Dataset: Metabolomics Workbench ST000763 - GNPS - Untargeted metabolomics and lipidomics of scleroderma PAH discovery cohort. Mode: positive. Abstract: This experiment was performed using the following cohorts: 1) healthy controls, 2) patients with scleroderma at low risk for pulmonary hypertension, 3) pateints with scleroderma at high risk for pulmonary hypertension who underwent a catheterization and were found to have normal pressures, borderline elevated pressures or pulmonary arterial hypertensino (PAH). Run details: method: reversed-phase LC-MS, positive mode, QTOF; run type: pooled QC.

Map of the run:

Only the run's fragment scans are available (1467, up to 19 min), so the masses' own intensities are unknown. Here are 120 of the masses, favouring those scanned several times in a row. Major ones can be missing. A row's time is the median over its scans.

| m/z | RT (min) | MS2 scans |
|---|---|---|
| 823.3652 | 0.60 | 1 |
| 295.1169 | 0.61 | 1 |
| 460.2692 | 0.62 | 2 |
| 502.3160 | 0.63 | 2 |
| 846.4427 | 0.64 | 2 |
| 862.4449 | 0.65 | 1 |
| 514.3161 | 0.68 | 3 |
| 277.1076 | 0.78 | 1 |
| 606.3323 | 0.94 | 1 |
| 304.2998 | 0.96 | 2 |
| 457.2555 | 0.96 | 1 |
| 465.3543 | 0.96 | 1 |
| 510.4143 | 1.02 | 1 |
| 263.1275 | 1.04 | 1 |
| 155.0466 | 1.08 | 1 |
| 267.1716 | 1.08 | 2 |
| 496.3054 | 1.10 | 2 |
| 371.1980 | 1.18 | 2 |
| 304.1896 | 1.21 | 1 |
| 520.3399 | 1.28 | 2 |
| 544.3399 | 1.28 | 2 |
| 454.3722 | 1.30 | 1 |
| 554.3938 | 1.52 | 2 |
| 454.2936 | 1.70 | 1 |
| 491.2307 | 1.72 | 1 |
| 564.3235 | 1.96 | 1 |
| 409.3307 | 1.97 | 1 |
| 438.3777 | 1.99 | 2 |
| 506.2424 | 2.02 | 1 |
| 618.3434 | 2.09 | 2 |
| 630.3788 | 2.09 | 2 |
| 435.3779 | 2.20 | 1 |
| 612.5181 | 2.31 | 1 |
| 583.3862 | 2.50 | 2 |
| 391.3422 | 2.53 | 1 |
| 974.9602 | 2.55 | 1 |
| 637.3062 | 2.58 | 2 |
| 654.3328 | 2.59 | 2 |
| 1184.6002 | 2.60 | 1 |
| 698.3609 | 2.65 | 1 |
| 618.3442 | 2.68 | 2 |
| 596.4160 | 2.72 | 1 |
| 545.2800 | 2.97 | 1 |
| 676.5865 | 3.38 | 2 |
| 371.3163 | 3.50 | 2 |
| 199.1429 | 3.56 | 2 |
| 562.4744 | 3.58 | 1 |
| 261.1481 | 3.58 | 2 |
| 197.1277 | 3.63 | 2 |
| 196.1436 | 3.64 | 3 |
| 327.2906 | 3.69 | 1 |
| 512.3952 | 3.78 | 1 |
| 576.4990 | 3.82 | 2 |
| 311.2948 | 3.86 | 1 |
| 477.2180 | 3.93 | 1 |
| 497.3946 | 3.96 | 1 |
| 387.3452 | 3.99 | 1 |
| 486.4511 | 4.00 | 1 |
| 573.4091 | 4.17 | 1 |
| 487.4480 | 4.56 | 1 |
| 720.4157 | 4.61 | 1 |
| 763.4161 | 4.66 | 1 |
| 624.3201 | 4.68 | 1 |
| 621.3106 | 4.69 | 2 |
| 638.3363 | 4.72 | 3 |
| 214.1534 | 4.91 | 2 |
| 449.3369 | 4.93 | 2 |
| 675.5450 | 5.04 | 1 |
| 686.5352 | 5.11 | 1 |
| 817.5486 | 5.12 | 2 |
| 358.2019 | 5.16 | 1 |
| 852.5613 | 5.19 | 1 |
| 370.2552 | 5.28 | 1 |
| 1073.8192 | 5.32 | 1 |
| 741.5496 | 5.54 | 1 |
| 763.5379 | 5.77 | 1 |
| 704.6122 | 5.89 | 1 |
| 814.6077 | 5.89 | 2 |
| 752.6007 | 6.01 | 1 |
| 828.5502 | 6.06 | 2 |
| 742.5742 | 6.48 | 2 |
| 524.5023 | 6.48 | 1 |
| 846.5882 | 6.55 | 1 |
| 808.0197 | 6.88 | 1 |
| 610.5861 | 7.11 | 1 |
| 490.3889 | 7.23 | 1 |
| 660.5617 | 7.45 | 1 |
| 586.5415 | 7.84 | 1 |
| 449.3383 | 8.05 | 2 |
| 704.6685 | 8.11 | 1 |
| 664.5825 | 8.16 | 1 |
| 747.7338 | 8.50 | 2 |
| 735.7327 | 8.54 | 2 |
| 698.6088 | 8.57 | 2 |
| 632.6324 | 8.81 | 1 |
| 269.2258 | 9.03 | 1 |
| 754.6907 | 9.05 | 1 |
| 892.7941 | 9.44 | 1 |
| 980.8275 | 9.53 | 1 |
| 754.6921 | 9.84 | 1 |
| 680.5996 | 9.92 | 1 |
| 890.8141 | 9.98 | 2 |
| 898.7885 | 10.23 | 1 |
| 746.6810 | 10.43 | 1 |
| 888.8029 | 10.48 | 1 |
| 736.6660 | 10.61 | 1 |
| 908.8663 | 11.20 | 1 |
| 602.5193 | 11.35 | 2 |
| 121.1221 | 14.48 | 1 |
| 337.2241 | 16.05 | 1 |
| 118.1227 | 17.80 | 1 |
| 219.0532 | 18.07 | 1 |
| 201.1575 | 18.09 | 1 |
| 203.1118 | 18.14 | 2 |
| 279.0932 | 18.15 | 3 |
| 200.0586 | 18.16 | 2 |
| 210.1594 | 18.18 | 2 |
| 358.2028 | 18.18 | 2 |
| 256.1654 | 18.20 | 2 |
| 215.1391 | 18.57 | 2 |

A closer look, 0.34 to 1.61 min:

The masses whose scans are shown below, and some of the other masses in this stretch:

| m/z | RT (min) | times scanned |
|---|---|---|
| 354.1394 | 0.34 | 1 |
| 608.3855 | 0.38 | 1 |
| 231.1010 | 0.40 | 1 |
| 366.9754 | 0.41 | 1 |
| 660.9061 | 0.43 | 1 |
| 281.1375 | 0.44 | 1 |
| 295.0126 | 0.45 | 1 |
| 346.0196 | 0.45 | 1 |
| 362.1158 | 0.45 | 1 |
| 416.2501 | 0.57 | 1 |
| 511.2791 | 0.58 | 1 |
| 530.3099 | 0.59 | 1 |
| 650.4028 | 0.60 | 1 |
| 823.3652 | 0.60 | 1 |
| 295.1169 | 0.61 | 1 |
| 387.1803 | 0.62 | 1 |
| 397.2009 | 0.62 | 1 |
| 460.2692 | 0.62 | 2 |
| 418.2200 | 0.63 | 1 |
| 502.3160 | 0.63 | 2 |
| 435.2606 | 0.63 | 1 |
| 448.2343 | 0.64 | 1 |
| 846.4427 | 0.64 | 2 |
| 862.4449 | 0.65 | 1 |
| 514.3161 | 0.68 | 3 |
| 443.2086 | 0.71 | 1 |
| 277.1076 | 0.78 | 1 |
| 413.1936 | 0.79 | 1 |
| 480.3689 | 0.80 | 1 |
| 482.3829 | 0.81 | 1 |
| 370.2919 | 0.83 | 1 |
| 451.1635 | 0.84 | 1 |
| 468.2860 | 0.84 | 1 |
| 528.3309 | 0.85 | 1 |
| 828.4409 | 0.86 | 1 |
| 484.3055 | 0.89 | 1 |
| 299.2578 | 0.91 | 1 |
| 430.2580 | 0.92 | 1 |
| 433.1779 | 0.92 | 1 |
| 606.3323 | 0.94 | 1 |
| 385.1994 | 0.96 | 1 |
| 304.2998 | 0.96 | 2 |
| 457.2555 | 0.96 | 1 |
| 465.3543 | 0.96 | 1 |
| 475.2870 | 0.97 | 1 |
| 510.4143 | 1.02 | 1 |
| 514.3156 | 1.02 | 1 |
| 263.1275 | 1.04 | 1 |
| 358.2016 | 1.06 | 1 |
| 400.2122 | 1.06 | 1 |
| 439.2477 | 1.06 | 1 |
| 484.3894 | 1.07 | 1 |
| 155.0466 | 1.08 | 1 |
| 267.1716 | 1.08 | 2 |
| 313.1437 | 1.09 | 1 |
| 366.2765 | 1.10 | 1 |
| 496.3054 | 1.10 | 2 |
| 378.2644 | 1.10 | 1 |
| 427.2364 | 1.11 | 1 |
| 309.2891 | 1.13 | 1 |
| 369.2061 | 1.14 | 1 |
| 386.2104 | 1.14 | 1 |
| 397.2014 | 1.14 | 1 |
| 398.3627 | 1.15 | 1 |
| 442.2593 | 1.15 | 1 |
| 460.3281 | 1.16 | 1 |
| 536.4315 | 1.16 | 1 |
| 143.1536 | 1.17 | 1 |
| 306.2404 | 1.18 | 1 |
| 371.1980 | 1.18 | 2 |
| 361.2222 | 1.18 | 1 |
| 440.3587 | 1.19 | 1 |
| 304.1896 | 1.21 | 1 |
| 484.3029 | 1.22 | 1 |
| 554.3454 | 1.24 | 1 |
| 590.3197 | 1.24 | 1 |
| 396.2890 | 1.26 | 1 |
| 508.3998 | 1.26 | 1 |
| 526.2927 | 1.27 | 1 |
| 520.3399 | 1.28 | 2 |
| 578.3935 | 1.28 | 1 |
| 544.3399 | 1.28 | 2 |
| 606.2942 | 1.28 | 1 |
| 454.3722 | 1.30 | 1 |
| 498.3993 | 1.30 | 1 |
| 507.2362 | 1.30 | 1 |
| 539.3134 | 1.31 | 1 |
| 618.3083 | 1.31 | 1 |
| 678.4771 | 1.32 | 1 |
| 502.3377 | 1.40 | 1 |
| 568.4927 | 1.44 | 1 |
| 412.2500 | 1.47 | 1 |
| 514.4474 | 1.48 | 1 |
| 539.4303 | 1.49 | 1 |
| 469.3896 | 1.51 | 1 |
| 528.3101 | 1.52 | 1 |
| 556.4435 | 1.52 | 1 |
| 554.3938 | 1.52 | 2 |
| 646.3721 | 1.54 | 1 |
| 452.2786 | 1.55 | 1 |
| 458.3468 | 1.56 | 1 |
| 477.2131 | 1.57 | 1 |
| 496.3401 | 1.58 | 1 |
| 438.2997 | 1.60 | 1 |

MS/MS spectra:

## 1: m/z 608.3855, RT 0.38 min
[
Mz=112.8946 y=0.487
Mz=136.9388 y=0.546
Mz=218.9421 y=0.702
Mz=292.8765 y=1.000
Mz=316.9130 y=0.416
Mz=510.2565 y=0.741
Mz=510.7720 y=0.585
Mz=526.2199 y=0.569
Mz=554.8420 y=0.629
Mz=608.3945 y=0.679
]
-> Tentative composition C26H58NO14+. This scan alone may not settle the call.

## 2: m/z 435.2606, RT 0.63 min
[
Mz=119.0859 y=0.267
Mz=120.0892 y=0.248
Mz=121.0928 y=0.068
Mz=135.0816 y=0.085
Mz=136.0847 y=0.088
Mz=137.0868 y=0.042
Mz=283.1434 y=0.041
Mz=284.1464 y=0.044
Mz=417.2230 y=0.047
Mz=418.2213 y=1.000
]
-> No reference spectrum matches. No confident formula. By mass alone: 135.0816 C9H11O+, 119.0859 C9H11+.

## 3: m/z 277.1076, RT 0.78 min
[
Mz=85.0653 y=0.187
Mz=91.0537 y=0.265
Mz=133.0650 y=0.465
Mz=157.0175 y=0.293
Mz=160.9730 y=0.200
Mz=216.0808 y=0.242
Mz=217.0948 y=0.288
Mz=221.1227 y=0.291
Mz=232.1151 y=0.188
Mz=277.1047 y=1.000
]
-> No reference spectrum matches. No confident formula. By mass alone: 91.0537 C7H7+, 85.0653 C5H9O+. Possible markers: 91.0537 (benzyl or tropylium).

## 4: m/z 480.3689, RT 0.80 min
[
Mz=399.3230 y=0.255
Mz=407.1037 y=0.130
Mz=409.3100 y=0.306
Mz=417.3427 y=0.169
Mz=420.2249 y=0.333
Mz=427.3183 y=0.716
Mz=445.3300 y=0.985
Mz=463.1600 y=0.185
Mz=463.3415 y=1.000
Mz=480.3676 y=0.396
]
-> Tentative composition C28H50NO5+. This scan alone may not settle the call. Confidence 0.74.
Peak assignments:
  409.3100 C28H41O2+
  427.3183 C28H43O3+ (loss of 2 H2O + NH3)
  445.3300 C28H45O4+ (loss of H2O + NH3)
  463.3415 C28H47O5+ (loss of NH3)
  480.3676 precursor

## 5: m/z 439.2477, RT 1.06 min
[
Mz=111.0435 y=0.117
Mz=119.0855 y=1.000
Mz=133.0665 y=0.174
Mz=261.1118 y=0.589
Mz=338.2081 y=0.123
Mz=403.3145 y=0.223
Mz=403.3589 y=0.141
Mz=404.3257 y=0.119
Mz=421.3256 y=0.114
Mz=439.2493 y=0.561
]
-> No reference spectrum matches. No confident formula. By mass alone: 119.0855 C9H11+.

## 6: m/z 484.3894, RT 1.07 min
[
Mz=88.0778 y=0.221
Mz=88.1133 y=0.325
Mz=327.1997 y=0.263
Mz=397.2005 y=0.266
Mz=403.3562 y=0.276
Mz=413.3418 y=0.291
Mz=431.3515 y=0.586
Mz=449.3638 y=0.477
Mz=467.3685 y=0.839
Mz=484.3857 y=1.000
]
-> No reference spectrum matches. No confident formula. By mass alone: 88.1133 C5H14N+.

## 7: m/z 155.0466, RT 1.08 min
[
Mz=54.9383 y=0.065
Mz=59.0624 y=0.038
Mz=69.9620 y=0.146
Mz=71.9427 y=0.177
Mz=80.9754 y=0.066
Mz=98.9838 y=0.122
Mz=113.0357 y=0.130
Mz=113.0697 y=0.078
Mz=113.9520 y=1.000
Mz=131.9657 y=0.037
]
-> Likely inorganic or metal-containing ion. Possibly formed in the source. Confidence 0.80.

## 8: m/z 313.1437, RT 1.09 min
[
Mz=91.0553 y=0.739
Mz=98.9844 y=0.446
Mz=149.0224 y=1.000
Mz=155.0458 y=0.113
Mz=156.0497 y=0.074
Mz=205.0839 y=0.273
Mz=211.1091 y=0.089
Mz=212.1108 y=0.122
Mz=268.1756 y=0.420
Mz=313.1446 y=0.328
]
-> [M+H]+ of C19H20O4; probably Benzyl butyl phthalate, CCCCOC(=O)c1ccccc1C(=O)OCc1ccccc1 or a near isomer. Confidence 0.89. Class: Benzene and substituted derivatives.
Peak assignments:
  91.0553 C7H7+
  149.0224 C8H5O3+ (loss of C11H16O)
  313.1446 precursor

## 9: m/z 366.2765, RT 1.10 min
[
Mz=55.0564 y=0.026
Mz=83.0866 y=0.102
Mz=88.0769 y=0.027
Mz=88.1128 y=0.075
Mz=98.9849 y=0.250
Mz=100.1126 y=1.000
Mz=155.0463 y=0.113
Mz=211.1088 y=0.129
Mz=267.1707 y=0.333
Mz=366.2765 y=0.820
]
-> Tentative composition C18H41NO4P+. Confidence 0.69. Class: Organic phosphoric acids and derivatives.
Peak assignments:
  83.0866 C6H11+
  88.1128 C5H14N+
  98.9849 H4O4P+
  100.1126 C6H14N+
  155.0463 C4H12O4P+
  211.1088 C8H20O4P+ (loss of C10H21N)
  267.1707 C12H28O4P+ (loss of C6H13N)
  366.2765 precursor

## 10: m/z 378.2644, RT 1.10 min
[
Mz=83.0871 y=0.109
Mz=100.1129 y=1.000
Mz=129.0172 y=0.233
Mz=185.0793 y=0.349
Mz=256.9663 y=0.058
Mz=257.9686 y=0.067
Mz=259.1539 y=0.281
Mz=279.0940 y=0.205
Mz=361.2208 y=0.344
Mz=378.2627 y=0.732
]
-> Tentative composition C22H36NO4+. This scan alone may not settle the call.

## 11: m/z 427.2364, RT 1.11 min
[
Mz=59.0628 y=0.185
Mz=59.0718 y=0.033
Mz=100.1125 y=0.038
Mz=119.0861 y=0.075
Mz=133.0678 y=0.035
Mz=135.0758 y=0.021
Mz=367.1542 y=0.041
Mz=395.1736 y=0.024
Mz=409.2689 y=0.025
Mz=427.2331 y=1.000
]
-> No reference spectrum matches. No confident formula. By mass alone: 119.0861 C9H11+, 100.1125 C6H14N+.

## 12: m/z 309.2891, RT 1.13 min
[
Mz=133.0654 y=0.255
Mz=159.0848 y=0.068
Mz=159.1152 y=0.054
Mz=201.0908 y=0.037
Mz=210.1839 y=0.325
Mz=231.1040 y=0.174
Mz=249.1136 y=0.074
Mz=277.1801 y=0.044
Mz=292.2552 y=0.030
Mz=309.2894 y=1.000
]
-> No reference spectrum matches. No confident formula.

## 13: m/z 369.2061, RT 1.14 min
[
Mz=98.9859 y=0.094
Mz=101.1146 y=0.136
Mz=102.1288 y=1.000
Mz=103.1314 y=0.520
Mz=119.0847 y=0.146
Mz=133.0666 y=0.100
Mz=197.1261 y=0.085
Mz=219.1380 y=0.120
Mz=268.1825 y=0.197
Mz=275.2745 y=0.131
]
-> Tentative composition C23H29O4+. This scan alone may not settle the call.

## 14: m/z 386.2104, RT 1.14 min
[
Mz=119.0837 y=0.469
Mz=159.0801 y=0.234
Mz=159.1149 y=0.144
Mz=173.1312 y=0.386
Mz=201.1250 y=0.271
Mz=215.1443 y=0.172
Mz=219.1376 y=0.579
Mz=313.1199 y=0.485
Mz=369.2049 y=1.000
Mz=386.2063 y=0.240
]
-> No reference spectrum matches. No confident formula.

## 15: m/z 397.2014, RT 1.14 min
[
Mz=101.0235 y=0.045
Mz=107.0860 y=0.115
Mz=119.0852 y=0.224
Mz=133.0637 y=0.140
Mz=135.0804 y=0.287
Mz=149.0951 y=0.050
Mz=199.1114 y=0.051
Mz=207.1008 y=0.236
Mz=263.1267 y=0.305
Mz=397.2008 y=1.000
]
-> Tentative composition C24H29O5+. Confidence 0.58.
Peak assignments:
  101.0235 C4H5O3+
  107.0860 C8H11+
  119.0852 C9H11+
  133.0637 C9H9O+
  135.0804 C9H11O+
  149.0951 C10H13O+
  199.1114 C14H15O+ (loss of C10H14O4)
  207.1008 C12H15O3+ (loss of C12H14O2)
  263.1267 C15H19O4+ (loss of C9H10O)
  397.2008 precursor
Ranked candidates for C24H30O6 [M+H-H2O]+:
  10% Dimethyldibenzylidene sorbitol, Cc1ccc(C2OC3COC(c4ccc(C)c(C)c4)OC3C(C(O)CO)O2)cc1C
  3% Cc1cc(C)cc(C2OC3COC(c4cc(C)cc(C)c4)OC3C(C(O)CO)O2)c1
  87% other

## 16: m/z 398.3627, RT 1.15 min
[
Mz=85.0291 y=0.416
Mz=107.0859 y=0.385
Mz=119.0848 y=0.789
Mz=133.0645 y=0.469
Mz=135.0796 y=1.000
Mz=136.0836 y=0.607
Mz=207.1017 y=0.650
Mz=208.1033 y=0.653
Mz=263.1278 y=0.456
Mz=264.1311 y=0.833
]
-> Ion formula C24H48NO3+; adduct and structure open. This scan alone may not settle the call.

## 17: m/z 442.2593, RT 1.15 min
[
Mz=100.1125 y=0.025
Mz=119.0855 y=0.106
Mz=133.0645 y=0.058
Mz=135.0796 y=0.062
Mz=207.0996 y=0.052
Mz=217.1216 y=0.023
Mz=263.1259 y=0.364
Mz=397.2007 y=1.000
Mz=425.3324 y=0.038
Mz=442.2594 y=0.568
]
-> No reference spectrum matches. No confident formula. Neutral losses: C2H7N to 397.2007. By mass alone: 119.0855 C9H11+.

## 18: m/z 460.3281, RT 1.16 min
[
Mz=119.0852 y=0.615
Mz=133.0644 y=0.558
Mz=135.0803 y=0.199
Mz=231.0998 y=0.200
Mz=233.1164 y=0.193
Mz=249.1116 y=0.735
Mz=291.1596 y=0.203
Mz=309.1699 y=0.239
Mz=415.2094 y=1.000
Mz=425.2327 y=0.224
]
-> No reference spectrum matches. No confident formula. By mass alone: 119.0852 C9H11+.

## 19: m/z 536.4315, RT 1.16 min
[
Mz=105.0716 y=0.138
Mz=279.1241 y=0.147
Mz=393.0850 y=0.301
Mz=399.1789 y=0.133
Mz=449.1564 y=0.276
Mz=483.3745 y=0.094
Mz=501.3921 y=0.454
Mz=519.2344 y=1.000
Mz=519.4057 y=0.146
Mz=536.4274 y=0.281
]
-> Tentative composition C32H58NO5+. This scan alone may not settle the call.

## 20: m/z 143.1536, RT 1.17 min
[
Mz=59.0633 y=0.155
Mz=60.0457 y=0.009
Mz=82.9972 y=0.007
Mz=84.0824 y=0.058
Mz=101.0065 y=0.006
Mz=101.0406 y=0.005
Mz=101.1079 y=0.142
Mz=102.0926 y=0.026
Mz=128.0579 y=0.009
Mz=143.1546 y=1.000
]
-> Tentative composition C8H19N2+. This scan alone may not settle the call.

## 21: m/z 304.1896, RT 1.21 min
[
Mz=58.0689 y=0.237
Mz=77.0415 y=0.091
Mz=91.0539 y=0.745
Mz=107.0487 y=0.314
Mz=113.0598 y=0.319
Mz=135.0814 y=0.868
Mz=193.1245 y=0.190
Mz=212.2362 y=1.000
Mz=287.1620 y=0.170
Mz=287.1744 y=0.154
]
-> Tentative composition C18H26NO3+. Confidence 0.59.
Peak assignments:
  91.0539 C7H7+
  107.0487 C7H7O+ (loss of C11H19NO2)
  113.0598 C6H9O2+ (loss of C12H17NO)
  135.0814 C9H11O+ (loss of C9H15NO2)

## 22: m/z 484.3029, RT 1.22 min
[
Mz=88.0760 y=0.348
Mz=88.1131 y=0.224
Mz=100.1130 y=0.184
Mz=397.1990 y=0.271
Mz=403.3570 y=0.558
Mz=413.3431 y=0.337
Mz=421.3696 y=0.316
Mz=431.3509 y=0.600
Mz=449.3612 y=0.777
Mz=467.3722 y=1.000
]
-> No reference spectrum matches. No confident formula. By mass alone: 100.1130 C6H14N+, 88.1131 C5H14N+, 88.0760 C4H10NO+.

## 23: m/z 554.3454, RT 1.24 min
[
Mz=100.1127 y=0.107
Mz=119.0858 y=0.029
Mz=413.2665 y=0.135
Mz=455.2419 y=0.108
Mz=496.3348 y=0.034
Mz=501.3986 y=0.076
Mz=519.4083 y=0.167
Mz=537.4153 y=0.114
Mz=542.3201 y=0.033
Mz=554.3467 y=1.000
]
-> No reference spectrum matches. No confident formula. By mass alone: 119.0858 C9H11+, 100.1127 C6H14N+.

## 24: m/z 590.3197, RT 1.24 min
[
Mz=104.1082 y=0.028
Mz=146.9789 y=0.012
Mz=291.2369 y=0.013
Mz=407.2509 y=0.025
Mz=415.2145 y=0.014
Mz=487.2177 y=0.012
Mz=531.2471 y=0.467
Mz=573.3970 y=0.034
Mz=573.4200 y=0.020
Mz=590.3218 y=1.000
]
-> Probably LPC 22:6, C30H50NO7P, as [M+Na]+. Confidence 0.74.
Peak assignments:
  531.2471 C27H41NaO7P+ (loss of C3H9N)
  590.3218 precursor

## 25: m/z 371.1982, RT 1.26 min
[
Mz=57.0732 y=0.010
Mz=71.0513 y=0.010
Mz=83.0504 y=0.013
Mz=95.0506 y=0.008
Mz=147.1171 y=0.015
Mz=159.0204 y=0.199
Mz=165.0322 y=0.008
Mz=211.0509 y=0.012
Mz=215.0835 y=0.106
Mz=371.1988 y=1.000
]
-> Likely metal adduct ion. Confidence 0.51.

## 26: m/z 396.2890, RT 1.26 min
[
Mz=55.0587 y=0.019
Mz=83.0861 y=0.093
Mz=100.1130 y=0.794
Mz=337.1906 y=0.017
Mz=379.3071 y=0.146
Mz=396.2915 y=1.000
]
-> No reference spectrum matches. Ranked ion formulas (unconfirmed): C26H38NO2+, score 0.45. By mass alone: 100.1130 C6H14N+, 83.0861 C6H11+.

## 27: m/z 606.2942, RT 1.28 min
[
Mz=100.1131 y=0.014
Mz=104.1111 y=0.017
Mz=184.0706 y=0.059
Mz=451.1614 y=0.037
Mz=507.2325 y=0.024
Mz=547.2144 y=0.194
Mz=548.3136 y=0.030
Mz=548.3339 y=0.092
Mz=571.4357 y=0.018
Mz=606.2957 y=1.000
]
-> Elutes with scan 24, and the two masses fit one molecule, C30H50NO7P, as [M+Na]+ there and [M+K]+ here. That would make the ion C30H50KNO7P+.

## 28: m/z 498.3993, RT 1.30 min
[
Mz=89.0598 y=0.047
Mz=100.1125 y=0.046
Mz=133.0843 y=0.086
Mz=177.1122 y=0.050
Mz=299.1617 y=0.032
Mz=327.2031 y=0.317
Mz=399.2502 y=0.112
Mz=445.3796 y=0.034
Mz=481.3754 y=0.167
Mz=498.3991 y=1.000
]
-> Ion C25H56NO8+, likely [M+NH4]+ of C25H52O8; structure open. Confidence 0.73. Class: Organooxygen compounds.
Peak assignments:
  89.0598 C4H9O2+
  177.1122 C8H17O4+
  327.2031 C14H31O8+ (loss of C11H25N)
  481.3754 C25H53O8+ (loss of NH3)
  498.3991 precursor
Ranked candidates for C25H52O8 [M+NH4]+:
  13% CCCCCCCCCC(C)OCCOCCOCCOCCOCCOCCOCCO (in silico)
  12% CCCCCCCCCCCOCCOCCOCCOCCOCCOCCOCCO
  75% other

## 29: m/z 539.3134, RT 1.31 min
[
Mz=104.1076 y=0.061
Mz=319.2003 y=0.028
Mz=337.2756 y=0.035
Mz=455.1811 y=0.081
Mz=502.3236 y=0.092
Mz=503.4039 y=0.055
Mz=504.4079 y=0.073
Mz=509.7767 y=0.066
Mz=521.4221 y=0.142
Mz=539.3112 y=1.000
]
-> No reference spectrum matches. No confident formula. By mass alone: 104.1076 C5H14NO+. Possible markers: 104.1076 (choline).

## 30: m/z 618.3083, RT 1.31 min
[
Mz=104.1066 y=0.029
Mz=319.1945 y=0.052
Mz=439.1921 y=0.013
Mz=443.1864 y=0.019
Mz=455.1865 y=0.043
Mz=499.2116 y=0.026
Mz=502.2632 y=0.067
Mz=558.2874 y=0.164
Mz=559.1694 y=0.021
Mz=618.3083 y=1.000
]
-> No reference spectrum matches. No confident formula. Neutral losses: C2H4O2 to 558.2874. By mass alone: 104.1066 C5H14NO+. Possible markers: 104.1066 (choline).

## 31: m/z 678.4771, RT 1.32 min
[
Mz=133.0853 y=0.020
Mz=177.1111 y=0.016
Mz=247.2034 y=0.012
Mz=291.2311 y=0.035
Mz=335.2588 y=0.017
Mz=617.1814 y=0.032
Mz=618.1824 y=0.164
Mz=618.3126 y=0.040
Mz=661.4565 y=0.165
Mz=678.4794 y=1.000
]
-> Tentatively CCCCCCCCCc1ccc(OCCOCCOCCOCCOCCOCCOCCOCCOCCOCCO)cc1 or a related isomer (C35H64O11, [M+NH4]+). Confidence 0.51.
Peak assignments:
  133.0853 C6H13O3+
  177.1111 C8H17O4+
  291.2311 C19H31O2+
  335.2588 C21H35O3+
  661.4565 C35H65O11+ (loss of NH3)
  678.4794 precursor
Ranked candidates for C35H64O11 [M+NH4]+:
  42% CCCCCCCCCc1ccc(OCCOCCOCCOCCOCCOCCOCCOCCOCCOCCO)cc1
  6% CC(C)CC(C)CC(C)c1ccc(OCCOCCOCCOCCOCCOCCOCCOCCOCCOCCO)cc1
  5% CCCCCCC(C)(C)c1ccc(OCCOCCOCCOCCOCCOCCOCCOCCOCCOCCO)cc1
  4% CC(C)CCCCCCc1ccc(OCCOCCOCCOCCOCCOCCOCCOCCOCCOCCO)cc1
  3% CCCCCCCCCc1ccccc1OCCOCCOCCOCCOCCOCCOCCOCCOCCOCCO
  40% other

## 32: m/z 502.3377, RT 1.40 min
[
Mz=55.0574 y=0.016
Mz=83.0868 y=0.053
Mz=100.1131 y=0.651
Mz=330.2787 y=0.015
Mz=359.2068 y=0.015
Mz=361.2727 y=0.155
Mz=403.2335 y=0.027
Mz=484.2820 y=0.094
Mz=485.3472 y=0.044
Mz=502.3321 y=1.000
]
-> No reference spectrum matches. Ranked ion formulas (unconfirmed): C26H48NO8+, score 0.27. By mass alone: 100.1131 C6H14N+.

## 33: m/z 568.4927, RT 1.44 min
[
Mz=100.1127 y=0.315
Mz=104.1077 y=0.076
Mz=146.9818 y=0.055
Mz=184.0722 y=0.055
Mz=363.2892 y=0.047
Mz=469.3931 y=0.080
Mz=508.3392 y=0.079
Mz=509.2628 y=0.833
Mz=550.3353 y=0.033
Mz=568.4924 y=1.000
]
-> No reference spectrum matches. No confident formula. By mass alone: 104.1077 C5H14NO+, 100.1127 C6H14N+.

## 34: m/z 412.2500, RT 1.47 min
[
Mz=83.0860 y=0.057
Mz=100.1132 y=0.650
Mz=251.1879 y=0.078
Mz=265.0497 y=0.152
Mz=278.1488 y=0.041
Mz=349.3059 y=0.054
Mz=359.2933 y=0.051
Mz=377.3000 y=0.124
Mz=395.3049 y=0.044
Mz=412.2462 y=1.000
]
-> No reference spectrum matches. No confident formula. By mass alone: 100.1132 C6H14N+, 83.0860 C6H11+.

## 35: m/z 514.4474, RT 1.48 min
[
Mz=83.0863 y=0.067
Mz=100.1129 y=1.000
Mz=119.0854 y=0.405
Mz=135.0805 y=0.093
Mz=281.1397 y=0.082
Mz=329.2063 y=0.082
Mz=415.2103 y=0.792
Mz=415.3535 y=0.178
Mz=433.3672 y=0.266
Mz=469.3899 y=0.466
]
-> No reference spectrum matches. No confident formula. Neutral losses: C2H7N to 469.3899. By mass alone: 119.0854 C9H11+, 100.1129 C6H14N+, 83.0863 C6H11+.

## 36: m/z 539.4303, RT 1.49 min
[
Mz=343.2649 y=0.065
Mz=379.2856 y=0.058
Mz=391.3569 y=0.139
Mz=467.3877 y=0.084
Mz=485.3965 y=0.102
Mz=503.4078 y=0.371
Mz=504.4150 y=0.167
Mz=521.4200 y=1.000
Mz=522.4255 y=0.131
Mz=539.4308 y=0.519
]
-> Ion C32H59O6+, likely [M+H]+ of C32H58O6; structure open. Confidence 0.72.
Peak assignments:
  379.2856 C23H39O4+ (loss of C9H20O2)
  391.3569 C26H47O2+ (loss of C6H12O4)
  467.3877 C32H51O2+
  485.3965 C32H53O3+ (loss of 3 H2O)
  503.4078 C32H55O4+ (loss of 2 H2O)
  504.4150 C32H56O4+•
  521.4200 C32H57O5+ (loss of H2O)
  539.4308 precursor
Ranked candidates for C32H58O6 [M+H]+:
  11% 13,20-dioxodotriacontanedioic acid, O=C(O)CCCCCCCCCCCC(=O)CCCCCCC(=O)CCCCCCCCCCCC(=O)O
  89% other

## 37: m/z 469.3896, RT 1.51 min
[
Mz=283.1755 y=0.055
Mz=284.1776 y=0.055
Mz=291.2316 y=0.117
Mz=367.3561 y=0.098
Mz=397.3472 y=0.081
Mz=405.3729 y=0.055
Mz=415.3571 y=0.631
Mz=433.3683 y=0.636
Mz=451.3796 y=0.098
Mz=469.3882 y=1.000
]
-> Ion C28H53O5+, likely [M+H]+ of C28H52O5; structure open. Confidence 0.86.
Peak assignments:
  367.3561 C24H47O2+ (loss of C4H6O3)
  397.3472 C28H45O+
  405.3729 C27H49O2+ (loss of CH2O2 + H2O)
  415.3571 C28H47O2+ (loss of 3 H2O)
  433.3683 C28H49O3+ (loss of 2 H2O)
  451.3796 C28H51O4+ (loss of H2O)
  469.3882 precursor

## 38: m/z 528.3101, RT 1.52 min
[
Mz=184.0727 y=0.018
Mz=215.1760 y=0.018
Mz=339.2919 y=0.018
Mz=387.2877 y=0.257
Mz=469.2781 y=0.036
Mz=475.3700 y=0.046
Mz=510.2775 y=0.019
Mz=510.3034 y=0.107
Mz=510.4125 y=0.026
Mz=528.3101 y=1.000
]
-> Tentative composition C27H47NO7P+. Confidence 0.88. Class: Glycerophospholipids.
Peak assignments:
  184.0727 C5H15NO4P+
  387.2877 C25H39O3+ (loss of C2H8NO4P)
  528.3101 precursor

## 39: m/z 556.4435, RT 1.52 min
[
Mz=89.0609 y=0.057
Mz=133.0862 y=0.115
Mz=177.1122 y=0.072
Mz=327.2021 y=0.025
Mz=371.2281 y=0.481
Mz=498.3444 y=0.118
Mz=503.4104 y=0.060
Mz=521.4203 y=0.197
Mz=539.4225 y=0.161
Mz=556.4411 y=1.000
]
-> Tentatively Octaethylene glycol monododecyl ether, CCCCCCCCCCCCOCCOCCOCCOCCOCCOCCOCCOCCO or a related isomer (C28H58O9, [M+NH4]+). Confidence 0.60. Class: Organooxygen compounds.
Peak assignments:
  133.0862 C6H13O3+
  177.1122 C8H17O4+
  327.2021 C14H31O8+
  371.2281 C16H35O9+ (loss of C12H27N)
  556.4411 precursor

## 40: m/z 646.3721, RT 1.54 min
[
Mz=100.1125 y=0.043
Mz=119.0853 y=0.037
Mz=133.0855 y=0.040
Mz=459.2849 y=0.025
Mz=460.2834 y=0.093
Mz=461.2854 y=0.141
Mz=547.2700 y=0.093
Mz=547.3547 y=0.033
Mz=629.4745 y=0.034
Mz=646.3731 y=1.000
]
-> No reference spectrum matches. No confident formula. By mass alone: 119.0853 C9H11+, 100.1125 C6H14N+.

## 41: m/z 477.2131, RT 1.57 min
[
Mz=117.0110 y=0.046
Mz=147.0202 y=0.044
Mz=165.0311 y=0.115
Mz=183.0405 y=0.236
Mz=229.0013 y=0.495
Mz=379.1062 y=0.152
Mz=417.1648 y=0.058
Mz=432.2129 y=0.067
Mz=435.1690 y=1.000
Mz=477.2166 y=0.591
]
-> Tentative composition C22H39O7P2+. Confidence 0.74. Class: Benzene and substituted derivatives.
Peak assignments:
  147.0202 C5H8O3P+
  165.0311 C5H10O4P+
  229.0013 C5H11O6P2+
  379.1062 C15H25O7P2+ (loss of C7H14)
  435.1690 C19H33O7P2+ (loss of C3H6)
  477.2166 precursor

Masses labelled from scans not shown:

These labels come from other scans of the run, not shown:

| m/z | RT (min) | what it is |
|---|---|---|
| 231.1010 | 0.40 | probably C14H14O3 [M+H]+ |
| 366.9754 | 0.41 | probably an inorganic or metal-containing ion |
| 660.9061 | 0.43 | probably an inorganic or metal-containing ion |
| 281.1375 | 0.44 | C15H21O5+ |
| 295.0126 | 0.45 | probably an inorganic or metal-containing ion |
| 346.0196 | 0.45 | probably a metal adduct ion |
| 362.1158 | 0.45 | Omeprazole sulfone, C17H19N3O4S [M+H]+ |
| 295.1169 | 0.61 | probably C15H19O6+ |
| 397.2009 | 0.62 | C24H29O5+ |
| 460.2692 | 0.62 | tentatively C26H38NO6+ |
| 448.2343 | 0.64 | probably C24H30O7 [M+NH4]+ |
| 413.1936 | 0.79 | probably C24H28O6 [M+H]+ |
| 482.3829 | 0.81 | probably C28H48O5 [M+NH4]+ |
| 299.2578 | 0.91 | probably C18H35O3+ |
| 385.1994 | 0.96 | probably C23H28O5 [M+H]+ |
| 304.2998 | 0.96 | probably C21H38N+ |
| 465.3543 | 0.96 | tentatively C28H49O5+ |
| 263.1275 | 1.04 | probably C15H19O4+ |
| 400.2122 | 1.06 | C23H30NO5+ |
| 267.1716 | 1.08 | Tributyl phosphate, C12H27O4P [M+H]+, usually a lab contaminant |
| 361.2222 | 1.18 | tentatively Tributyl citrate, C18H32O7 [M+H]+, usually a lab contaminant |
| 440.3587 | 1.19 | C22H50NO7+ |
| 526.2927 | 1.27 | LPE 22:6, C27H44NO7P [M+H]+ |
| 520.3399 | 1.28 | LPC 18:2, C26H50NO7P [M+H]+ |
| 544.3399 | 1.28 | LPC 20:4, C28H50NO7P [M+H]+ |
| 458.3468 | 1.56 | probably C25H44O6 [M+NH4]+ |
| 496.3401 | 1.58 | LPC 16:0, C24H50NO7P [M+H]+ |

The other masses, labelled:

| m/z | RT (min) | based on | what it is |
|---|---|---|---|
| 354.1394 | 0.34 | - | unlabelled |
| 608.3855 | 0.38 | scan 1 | tentatively C26H58NO14+ |
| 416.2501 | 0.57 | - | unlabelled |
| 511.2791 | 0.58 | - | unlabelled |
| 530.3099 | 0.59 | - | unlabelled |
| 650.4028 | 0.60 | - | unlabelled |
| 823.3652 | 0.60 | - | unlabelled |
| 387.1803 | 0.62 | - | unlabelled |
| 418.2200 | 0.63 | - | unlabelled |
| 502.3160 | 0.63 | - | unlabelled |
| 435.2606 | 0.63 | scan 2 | unlabelled |
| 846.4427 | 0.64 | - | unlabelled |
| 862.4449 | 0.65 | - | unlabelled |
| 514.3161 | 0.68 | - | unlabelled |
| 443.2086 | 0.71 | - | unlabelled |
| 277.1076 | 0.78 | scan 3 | unlabelled |
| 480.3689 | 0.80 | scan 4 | tentatively C28H50NO5+ |
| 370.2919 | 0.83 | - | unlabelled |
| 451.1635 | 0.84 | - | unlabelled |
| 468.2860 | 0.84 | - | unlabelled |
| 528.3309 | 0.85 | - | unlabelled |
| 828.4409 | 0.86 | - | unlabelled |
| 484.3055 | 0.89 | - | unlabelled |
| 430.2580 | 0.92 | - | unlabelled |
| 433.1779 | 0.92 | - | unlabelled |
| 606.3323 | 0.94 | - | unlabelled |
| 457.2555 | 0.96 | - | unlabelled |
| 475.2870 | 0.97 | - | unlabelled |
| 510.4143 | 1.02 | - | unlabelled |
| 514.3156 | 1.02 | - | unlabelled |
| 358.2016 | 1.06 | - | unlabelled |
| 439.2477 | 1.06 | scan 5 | unlabelled |
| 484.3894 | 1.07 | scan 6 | unlabelled |
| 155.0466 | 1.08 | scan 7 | probably an inorganic or metal-containing ion |
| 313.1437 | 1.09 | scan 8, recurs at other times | likely Benzyl butyl phthalate or an isomer, C19H20O4 [M+H]+, usually a lab contaminant (perhaps background, or a peak's tail) |
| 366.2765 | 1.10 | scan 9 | tentatively C18H41NO4P+ |
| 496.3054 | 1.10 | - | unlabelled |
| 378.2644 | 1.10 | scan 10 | tentatively C22H36NO4+ |
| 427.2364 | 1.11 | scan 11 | unlabelled |
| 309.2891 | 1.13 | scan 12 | unlabelled |
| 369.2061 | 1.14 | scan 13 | tentatively C23H29O4+ |
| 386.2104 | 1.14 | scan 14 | unlabelled |
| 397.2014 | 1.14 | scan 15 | tentatively C24H29O5+ |
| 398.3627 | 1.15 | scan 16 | probably C24H48NO3+ |
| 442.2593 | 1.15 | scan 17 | unlabelled |
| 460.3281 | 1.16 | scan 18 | unlabelled |
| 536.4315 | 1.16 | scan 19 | tentatively C32H58NO5+ |
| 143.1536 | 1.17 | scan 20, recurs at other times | tentatively C8H19N2+ (perhaps background, or a peak's tail) |
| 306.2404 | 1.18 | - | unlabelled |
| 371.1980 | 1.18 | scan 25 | probably a metal adduct ion |
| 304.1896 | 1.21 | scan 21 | tentatively C18H26NO3+ |
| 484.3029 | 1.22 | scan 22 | unlabelled |
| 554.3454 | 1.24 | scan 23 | unlabelled |
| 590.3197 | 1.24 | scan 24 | likely LPC 22:6, C30H50NO7P [M+Na]+ |
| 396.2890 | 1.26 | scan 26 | unlabelled |
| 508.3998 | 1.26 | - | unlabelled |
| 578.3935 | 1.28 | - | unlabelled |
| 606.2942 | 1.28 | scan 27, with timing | probably [M+K]+ of the molecule that gives 590.3197 (likely LPC 22:6) |
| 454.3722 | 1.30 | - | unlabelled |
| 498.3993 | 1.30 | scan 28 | probably C25H52O8 [M+NH4]+ |
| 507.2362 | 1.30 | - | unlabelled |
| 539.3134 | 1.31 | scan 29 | unlabelled |
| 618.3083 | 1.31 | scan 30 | unlabelled |
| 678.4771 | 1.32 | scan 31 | tentatively CCCCCCCCCc1ccc(OCCOCCOCCOCCOCCOCCOCCOCCOCCOCCO)cc1 or an isomer, C35H64O11 [M+NH4]+, usually a lab contaminant |
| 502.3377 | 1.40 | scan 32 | unlabelled |
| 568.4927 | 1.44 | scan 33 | unlabelled |
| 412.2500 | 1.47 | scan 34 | unlabelled |
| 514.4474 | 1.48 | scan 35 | unlabelled |
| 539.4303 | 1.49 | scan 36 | probably C32H58O6 [M+H]+ |
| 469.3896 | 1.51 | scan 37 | probably C28H52O5 [M+H]+ |
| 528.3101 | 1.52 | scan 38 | tentatively C27H47NO7P+ |
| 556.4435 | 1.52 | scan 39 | tentatively Octaethylene glycol monododecyl ether or an isomer, C28H58O9 [M+NH4]+, usually a lab contaminant |
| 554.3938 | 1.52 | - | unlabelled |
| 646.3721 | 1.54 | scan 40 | unlabelled |
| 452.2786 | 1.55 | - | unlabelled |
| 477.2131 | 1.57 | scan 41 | tentatively C22H39O7P2+ |
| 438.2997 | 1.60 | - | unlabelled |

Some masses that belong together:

- At 1.24 min, 2 masses probably come from one molecule, likely LPC 22:6 (C30H50NO7P): 590.3197 [M+Na]+ and 606.2942 [M+K]+.